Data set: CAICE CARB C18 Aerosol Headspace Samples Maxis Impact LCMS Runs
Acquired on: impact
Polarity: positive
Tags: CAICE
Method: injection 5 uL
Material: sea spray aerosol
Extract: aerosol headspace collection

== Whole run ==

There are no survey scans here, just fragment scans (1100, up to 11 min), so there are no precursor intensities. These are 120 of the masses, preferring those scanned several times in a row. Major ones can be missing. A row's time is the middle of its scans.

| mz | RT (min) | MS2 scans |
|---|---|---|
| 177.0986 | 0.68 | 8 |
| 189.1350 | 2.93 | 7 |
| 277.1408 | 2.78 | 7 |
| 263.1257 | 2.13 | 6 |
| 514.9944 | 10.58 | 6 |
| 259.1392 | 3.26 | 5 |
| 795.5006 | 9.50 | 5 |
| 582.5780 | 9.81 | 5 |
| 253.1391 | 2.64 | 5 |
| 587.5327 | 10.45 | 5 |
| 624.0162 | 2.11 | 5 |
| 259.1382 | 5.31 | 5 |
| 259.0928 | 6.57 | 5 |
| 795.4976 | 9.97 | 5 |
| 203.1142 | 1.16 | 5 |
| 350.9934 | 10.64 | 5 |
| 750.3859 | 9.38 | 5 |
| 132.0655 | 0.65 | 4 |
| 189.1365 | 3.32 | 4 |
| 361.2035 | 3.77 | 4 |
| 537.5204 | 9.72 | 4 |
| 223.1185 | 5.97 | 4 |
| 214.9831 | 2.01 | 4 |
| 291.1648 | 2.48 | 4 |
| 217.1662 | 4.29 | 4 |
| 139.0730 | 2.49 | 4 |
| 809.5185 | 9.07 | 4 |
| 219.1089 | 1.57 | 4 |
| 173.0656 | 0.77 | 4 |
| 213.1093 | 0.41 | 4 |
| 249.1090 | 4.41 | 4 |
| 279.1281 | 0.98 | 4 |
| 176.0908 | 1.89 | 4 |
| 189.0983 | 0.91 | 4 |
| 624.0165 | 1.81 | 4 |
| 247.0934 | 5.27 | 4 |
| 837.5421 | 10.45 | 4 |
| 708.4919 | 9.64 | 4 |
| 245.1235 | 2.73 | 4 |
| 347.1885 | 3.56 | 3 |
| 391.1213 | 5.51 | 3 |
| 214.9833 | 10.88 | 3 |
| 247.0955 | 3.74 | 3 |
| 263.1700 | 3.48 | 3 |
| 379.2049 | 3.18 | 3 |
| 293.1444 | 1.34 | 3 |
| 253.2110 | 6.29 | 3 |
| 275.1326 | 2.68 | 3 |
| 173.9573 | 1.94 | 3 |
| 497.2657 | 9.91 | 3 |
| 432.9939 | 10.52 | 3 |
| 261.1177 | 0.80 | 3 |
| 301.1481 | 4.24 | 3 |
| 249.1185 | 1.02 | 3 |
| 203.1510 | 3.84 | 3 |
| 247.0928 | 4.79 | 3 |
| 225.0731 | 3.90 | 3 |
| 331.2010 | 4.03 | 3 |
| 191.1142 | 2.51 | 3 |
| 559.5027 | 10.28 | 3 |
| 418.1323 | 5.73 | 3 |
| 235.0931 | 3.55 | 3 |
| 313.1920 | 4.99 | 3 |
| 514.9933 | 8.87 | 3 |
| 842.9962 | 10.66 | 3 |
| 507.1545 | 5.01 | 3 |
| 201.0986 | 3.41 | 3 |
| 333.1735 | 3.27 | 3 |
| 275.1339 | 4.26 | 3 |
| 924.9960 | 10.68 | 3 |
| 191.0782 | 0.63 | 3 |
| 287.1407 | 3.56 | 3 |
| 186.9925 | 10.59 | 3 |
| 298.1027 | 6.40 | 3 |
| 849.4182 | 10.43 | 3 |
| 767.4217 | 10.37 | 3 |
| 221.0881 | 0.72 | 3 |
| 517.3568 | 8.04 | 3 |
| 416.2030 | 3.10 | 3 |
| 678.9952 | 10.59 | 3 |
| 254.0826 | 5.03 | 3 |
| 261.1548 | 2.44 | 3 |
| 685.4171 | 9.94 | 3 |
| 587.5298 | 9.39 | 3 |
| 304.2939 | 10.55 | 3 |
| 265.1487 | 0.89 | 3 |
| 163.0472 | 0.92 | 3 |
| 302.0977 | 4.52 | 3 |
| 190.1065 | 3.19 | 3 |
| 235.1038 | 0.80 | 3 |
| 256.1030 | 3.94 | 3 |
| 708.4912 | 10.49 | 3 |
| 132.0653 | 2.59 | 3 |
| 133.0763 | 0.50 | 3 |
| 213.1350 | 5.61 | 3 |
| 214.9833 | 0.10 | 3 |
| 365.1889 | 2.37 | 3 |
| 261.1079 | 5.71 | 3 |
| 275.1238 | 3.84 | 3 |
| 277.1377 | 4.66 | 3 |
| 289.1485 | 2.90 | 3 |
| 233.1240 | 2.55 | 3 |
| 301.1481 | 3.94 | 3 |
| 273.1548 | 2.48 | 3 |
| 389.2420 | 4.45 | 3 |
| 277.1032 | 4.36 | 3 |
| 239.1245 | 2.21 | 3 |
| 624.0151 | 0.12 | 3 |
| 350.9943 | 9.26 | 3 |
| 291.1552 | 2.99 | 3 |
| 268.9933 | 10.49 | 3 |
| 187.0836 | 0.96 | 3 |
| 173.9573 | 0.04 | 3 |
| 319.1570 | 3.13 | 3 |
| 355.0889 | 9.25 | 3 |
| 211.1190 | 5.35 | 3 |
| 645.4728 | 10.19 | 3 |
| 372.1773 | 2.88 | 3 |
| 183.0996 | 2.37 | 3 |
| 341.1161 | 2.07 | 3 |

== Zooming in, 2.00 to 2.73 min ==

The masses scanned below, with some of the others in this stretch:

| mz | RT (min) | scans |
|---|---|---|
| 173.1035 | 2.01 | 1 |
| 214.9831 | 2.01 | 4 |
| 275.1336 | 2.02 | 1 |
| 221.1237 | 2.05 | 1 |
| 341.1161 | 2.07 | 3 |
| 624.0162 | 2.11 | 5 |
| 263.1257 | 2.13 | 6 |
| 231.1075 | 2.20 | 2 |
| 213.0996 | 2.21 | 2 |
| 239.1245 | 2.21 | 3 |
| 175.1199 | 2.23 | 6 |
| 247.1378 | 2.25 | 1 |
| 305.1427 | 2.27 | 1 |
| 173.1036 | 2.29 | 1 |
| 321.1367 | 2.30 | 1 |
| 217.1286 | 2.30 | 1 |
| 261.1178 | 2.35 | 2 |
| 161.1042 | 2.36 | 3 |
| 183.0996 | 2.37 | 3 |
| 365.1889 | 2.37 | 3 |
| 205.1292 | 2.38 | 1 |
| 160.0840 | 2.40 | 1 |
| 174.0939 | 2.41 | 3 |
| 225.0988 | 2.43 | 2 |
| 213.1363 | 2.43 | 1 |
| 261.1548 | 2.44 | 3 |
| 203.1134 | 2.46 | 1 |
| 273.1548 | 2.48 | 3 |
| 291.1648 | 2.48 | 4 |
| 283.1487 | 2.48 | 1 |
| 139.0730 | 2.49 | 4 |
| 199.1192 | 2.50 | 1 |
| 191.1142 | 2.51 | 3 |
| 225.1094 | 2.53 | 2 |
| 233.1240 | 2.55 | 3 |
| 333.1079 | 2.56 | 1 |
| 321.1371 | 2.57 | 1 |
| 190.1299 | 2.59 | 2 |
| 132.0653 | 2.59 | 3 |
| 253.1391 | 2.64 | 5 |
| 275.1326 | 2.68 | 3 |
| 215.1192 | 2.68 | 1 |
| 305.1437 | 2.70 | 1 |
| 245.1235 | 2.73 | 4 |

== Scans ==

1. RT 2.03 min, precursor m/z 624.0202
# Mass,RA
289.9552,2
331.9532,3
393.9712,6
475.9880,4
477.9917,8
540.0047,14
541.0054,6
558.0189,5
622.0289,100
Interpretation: Reads as inorganic or metal-containing ion. A better scan would help confirm this. (p = 0.76)

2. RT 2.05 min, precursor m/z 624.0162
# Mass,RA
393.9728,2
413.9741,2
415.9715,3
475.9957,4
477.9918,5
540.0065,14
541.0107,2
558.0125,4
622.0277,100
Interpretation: Reads as inorganic or metal-containing ion. A better scan would help confirm this. (p = 0.73)

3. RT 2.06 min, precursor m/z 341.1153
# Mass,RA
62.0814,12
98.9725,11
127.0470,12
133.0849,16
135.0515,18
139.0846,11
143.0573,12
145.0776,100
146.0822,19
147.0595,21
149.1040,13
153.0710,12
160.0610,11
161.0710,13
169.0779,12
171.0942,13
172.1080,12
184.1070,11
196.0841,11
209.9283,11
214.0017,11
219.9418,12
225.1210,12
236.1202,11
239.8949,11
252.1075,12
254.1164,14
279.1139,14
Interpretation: Formula candidates: C15H21N2O5S+, score 0.09. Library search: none.

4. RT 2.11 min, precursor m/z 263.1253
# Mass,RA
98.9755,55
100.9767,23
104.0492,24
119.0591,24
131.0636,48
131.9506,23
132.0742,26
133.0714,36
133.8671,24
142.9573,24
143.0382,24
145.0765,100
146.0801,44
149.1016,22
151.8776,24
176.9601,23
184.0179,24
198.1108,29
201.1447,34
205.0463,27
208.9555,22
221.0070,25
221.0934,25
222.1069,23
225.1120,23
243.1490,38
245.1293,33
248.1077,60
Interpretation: Formula: undetermined. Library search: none.

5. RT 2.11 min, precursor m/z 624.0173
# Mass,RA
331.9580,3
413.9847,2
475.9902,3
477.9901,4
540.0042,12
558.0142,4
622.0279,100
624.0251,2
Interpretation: Reads as inorganic or metal-containing ion. A better scan would help confirm this. (p = 0.76)

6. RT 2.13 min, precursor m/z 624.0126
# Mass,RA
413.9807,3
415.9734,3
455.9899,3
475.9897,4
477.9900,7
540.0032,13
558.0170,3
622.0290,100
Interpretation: Reads as inorganic or metal-containing ion. A better scan would help confirm this. (p = 0.58)

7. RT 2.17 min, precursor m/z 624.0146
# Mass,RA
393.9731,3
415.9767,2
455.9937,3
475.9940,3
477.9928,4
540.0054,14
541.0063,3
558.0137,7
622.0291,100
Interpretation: Reads as inorganic or metal-containing ion. A better scan would help confirm this. (p = 0.62)

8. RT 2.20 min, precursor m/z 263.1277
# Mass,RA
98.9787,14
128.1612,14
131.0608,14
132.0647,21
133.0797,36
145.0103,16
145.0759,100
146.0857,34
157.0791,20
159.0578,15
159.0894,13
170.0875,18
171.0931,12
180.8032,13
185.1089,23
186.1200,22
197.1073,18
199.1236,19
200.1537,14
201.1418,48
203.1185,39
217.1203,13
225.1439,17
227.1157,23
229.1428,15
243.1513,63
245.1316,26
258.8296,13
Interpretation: Neutral losses: H2S to 229.1428. Formula: undetermined. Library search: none.

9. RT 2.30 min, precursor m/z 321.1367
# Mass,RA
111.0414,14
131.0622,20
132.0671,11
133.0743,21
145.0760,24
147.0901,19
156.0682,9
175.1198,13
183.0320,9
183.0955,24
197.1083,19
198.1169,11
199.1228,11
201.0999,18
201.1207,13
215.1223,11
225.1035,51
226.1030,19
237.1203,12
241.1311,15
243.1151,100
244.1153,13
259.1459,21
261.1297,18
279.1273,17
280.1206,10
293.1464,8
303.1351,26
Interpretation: Neutral losses: C2H2O to 279.1273. Formula candidates: C15H21N4O2S+, score 0.18. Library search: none.

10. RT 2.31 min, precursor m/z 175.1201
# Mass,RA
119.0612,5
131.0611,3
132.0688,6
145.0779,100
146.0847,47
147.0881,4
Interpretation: Ion C11H15N2+, likely [M+H]+ of C11H14N2; structure open. (p = 0.85).
Peak assignments:
  119.0612 C7H7N2+

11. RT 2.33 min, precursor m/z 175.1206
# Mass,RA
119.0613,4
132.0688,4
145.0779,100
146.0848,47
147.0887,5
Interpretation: Ion C11H15N2+, likely [M+H]+ of C11H14N2; structure open. (p = 0.85).
Peak assignments:
  119.0613 C7H7N2+

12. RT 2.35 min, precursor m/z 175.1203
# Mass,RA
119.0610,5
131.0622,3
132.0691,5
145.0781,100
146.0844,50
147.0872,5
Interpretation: Ion C11H15N2+, likely [M+H]+ of C11H14N2; structure open. Much of the strong signal is not assigned to this ion.

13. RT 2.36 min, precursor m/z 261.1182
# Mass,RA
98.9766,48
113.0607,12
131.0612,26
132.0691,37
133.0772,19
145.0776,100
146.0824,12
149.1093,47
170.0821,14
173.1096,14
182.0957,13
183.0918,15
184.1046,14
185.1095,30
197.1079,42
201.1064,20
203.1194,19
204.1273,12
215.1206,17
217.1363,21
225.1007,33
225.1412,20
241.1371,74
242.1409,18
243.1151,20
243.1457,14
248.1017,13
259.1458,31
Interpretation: Neutral losses: HCl to 225.1412. Formula: undetermined. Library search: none.

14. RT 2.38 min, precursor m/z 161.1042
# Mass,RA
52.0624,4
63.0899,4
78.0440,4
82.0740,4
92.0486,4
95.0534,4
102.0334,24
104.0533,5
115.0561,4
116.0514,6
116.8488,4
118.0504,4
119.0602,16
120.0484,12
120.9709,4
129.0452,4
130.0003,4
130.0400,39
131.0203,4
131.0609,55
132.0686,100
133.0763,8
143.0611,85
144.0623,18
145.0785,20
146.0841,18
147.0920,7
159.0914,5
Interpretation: Ion C10H13N2+, likely [M+H]+ of C10H12N2; structure open. (p = 0.88).
Ranked candidates for C10H12N2 [M+H]+:
  2-propyl-1H-benzimidazole, CCCc1nc2ccccc2[nH]1 0.23
  none of these 0.77
Peak assignments:
  147.0920 C9H11N2+
  133.0763 C8H9N2+
  119.0602 C7H7N2+
  102.0334 C7H4N+
  92.0486 C6H6N+

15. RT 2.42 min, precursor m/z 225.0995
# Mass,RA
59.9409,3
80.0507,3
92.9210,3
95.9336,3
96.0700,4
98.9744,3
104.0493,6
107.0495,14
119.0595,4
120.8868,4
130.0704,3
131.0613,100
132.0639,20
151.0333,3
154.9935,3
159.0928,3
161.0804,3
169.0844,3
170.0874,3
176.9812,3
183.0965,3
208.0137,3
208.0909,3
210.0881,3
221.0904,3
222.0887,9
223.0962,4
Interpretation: Tentative composition C14H13N2O+. (p = 0.65).
Peak assignments:
  107.0495 C7H7O+
  104.0493 C7H6N+

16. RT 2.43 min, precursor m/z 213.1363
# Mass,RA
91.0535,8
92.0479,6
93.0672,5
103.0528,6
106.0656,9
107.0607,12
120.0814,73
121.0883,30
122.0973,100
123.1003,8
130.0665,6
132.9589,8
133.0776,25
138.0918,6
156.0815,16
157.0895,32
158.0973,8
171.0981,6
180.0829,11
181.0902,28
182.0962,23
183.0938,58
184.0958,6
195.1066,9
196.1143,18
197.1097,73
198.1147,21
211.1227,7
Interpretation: Neutral losses: CH5N to 182.0962. Fragments with one fitting formula: 122.0973 C8H12N+. Formula: undetermined. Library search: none.

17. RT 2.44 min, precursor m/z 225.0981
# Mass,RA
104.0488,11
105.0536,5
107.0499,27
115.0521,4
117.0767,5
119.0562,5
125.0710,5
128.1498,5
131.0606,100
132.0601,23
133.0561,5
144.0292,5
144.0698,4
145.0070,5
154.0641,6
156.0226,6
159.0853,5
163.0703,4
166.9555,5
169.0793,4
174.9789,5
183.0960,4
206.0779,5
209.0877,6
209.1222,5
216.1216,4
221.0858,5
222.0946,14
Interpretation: Formula candidates: C9H13N4O3+, score 0.41. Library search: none.

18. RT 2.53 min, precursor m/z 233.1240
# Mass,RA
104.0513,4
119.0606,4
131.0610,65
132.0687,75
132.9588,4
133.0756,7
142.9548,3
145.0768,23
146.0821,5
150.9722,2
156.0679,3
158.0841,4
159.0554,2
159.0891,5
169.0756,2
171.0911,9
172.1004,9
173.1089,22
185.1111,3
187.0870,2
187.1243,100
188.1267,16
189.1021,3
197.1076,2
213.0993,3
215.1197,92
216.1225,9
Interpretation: Tentatively Pirmagrel, O=C(O)CCCCCc1cccc2cncn12 or a related isomer (C13H16N2O2, [M+H]+). (p = 0.61).
Ranked candidates for C13H16N2O2 [M+H]+:
  Pirmagrel, O=C(O)CCCCCc1cccc2cncn12 0.42
  6-(1H-benzimidazol-2-yl)hexanoic acid, O=C(O)CCCCCc1nc2ccccc2[nH]1 0.06
  none of these 0.52
Peak assignments:
  215.1197 C13H15N2O+
  187.1243 C12H15N2+
  173.1089 C11H13N2+
  171.0911 C11H11N2+
  133.0756 C8H9N2+
  104.0513 C7H6N+

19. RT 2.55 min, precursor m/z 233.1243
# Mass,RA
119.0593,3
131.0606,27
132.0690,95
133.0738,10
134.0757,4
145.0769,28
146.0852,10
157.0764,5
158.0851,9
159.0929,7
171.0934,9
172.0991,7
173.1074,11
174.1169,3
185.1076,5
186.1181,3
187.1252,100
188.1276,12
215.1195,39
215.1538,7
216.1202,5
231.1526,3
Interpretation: Tentatively Pirmagrel, O=C(O)CCCCCc1cccc2cncn12 or a related isomer (C13H16N2O2, [M+H]+). (p = 0.61).
Ranked candidates for C13H16N2O2 [M+H]+:
  Pirmagrel, O=C(O)CCCCCc1cccc2cncn12 0.42
  6-(1H-benzimidazol-2-yl)hexanoic acid, O=C(O)CCCCCc1nc2ccccc2[nH]1 0.06
  none of these 0.52
Peak assignments:
  215.1195 C13H15N2O+
  187.1252 C12H15N2+
  185.1076 C12H13N2+
  173.1074 C11H13N2+
  171.0934 C11H11N2+
  159.0929 C10H11N2+
  157.0764 C10H9N2+

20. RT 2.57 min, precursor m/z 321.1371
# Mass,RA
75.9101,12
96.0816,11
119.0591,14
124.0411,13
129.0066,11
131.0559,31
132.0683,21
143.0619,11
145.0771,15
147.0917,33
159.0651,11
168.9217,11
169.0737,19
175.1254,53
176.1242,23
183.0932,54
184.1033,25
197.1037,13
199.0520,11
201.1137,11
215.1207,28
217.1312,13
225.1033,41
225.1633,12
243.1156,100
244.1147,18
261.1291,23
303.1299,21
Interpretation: Neutral losses: H2O to 303.1299. Fragments with one fitting formula: 96.0816 C6H10N+. Formula candidates: C13H26N2O3PS+, score 0.40. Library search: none.

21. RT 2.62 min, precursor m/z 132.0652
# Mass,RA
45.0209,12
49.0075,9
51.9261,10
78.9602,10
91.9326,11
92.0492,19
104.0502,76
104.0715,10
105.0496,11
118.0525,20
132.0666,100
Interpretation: Tentative composition C5H10NO3+.

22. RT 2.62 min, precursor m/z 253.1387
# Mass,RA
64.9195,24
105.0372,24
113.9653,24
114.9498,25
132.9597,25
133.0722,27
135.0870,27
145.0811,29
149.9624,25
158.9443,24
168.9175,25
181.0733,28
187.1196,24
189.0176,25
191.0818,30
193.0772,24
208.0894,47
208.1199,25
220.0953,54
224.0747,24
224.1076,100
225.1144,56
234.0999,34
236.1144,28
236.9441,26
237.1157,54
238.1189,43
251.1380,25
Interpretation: Neutral losses: NH3 to 236.1144, CH3NO to 208.1199. Formula: undetermined. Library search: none.

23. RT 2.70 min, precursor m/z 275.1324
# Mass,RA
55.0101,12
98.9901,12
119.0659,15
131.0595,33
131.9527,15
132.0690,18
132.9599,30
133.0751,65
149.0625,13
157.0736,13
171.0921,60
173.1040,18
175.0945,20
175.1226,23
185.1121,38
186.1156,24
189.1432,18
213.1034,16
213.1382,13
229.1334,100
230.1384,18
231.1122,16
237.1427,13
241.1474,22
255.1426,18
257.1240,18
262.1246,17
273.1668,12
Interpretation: Neutral losses: H2O to 257.1240, H2S to 241.1474. Formula: undetermined. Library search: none.

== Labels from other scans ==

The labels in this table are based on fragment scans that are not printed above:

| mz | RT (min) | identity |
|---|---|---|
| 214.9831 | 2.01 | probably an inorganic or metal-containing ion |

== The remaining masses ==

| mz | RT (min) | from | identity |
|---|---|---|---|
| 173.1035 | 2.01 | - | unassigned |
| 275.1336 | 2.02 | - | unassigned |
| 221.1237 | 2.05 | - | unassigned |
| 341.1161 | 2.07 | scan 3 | unassigned |
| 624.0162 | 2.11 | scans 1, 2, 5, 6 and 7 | probably an inorganic or metal-containing ion |
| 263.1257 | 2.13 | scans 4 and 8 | unassigned |
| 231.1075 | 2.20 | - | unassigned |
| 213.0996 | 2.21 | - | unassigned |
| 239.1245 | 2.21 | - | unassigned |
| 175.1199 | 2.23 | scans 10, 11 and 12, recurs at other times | probably C11H14N2 [M+H]+ (perhaps background, or a peak's tail) |
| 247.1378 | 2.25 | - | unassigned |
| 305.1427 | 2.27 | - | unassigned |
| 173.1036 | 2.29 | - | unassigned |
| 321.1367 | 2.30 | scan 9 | unassigned |
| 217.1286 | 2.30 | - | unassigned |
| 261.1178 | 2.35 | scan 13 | unassigned |
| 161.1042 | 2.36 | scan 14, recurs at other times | probably C10H12N2 [M+H]+ (perhaps background, or a peak's tail) |
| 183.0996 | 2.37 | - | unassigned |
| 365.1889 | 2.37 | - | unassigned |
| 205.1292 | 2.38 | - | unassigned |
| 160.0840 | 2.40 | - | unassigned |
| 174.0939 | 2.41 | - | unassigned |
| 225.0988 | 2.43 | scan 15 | tentatively C14H13N2O+ |
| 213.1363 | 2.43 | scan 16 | unassigned |
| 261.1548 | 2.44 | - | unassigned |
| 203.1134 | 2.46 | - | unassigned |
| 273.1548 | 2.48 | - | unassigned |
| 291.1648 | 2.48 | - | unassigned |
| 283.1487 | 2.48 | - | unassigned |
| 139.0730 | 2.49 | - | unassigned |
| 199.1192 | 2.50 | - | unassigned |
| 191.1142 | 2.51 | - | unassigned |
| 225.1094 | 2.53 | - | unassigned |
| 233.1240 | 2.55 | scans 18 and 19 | tentatively Pirmagrel or an isomer, C13H16N2O2 [M+H]+ |
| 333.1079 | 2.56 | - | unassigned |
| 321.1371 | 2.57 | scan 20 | unassigned |
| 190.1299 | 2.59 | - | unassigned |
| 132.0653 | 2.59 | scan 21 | tentatively C5H10NO3+ |
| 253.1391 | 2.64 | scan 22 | unassigned |
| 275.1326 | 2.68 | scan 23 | unassigned |
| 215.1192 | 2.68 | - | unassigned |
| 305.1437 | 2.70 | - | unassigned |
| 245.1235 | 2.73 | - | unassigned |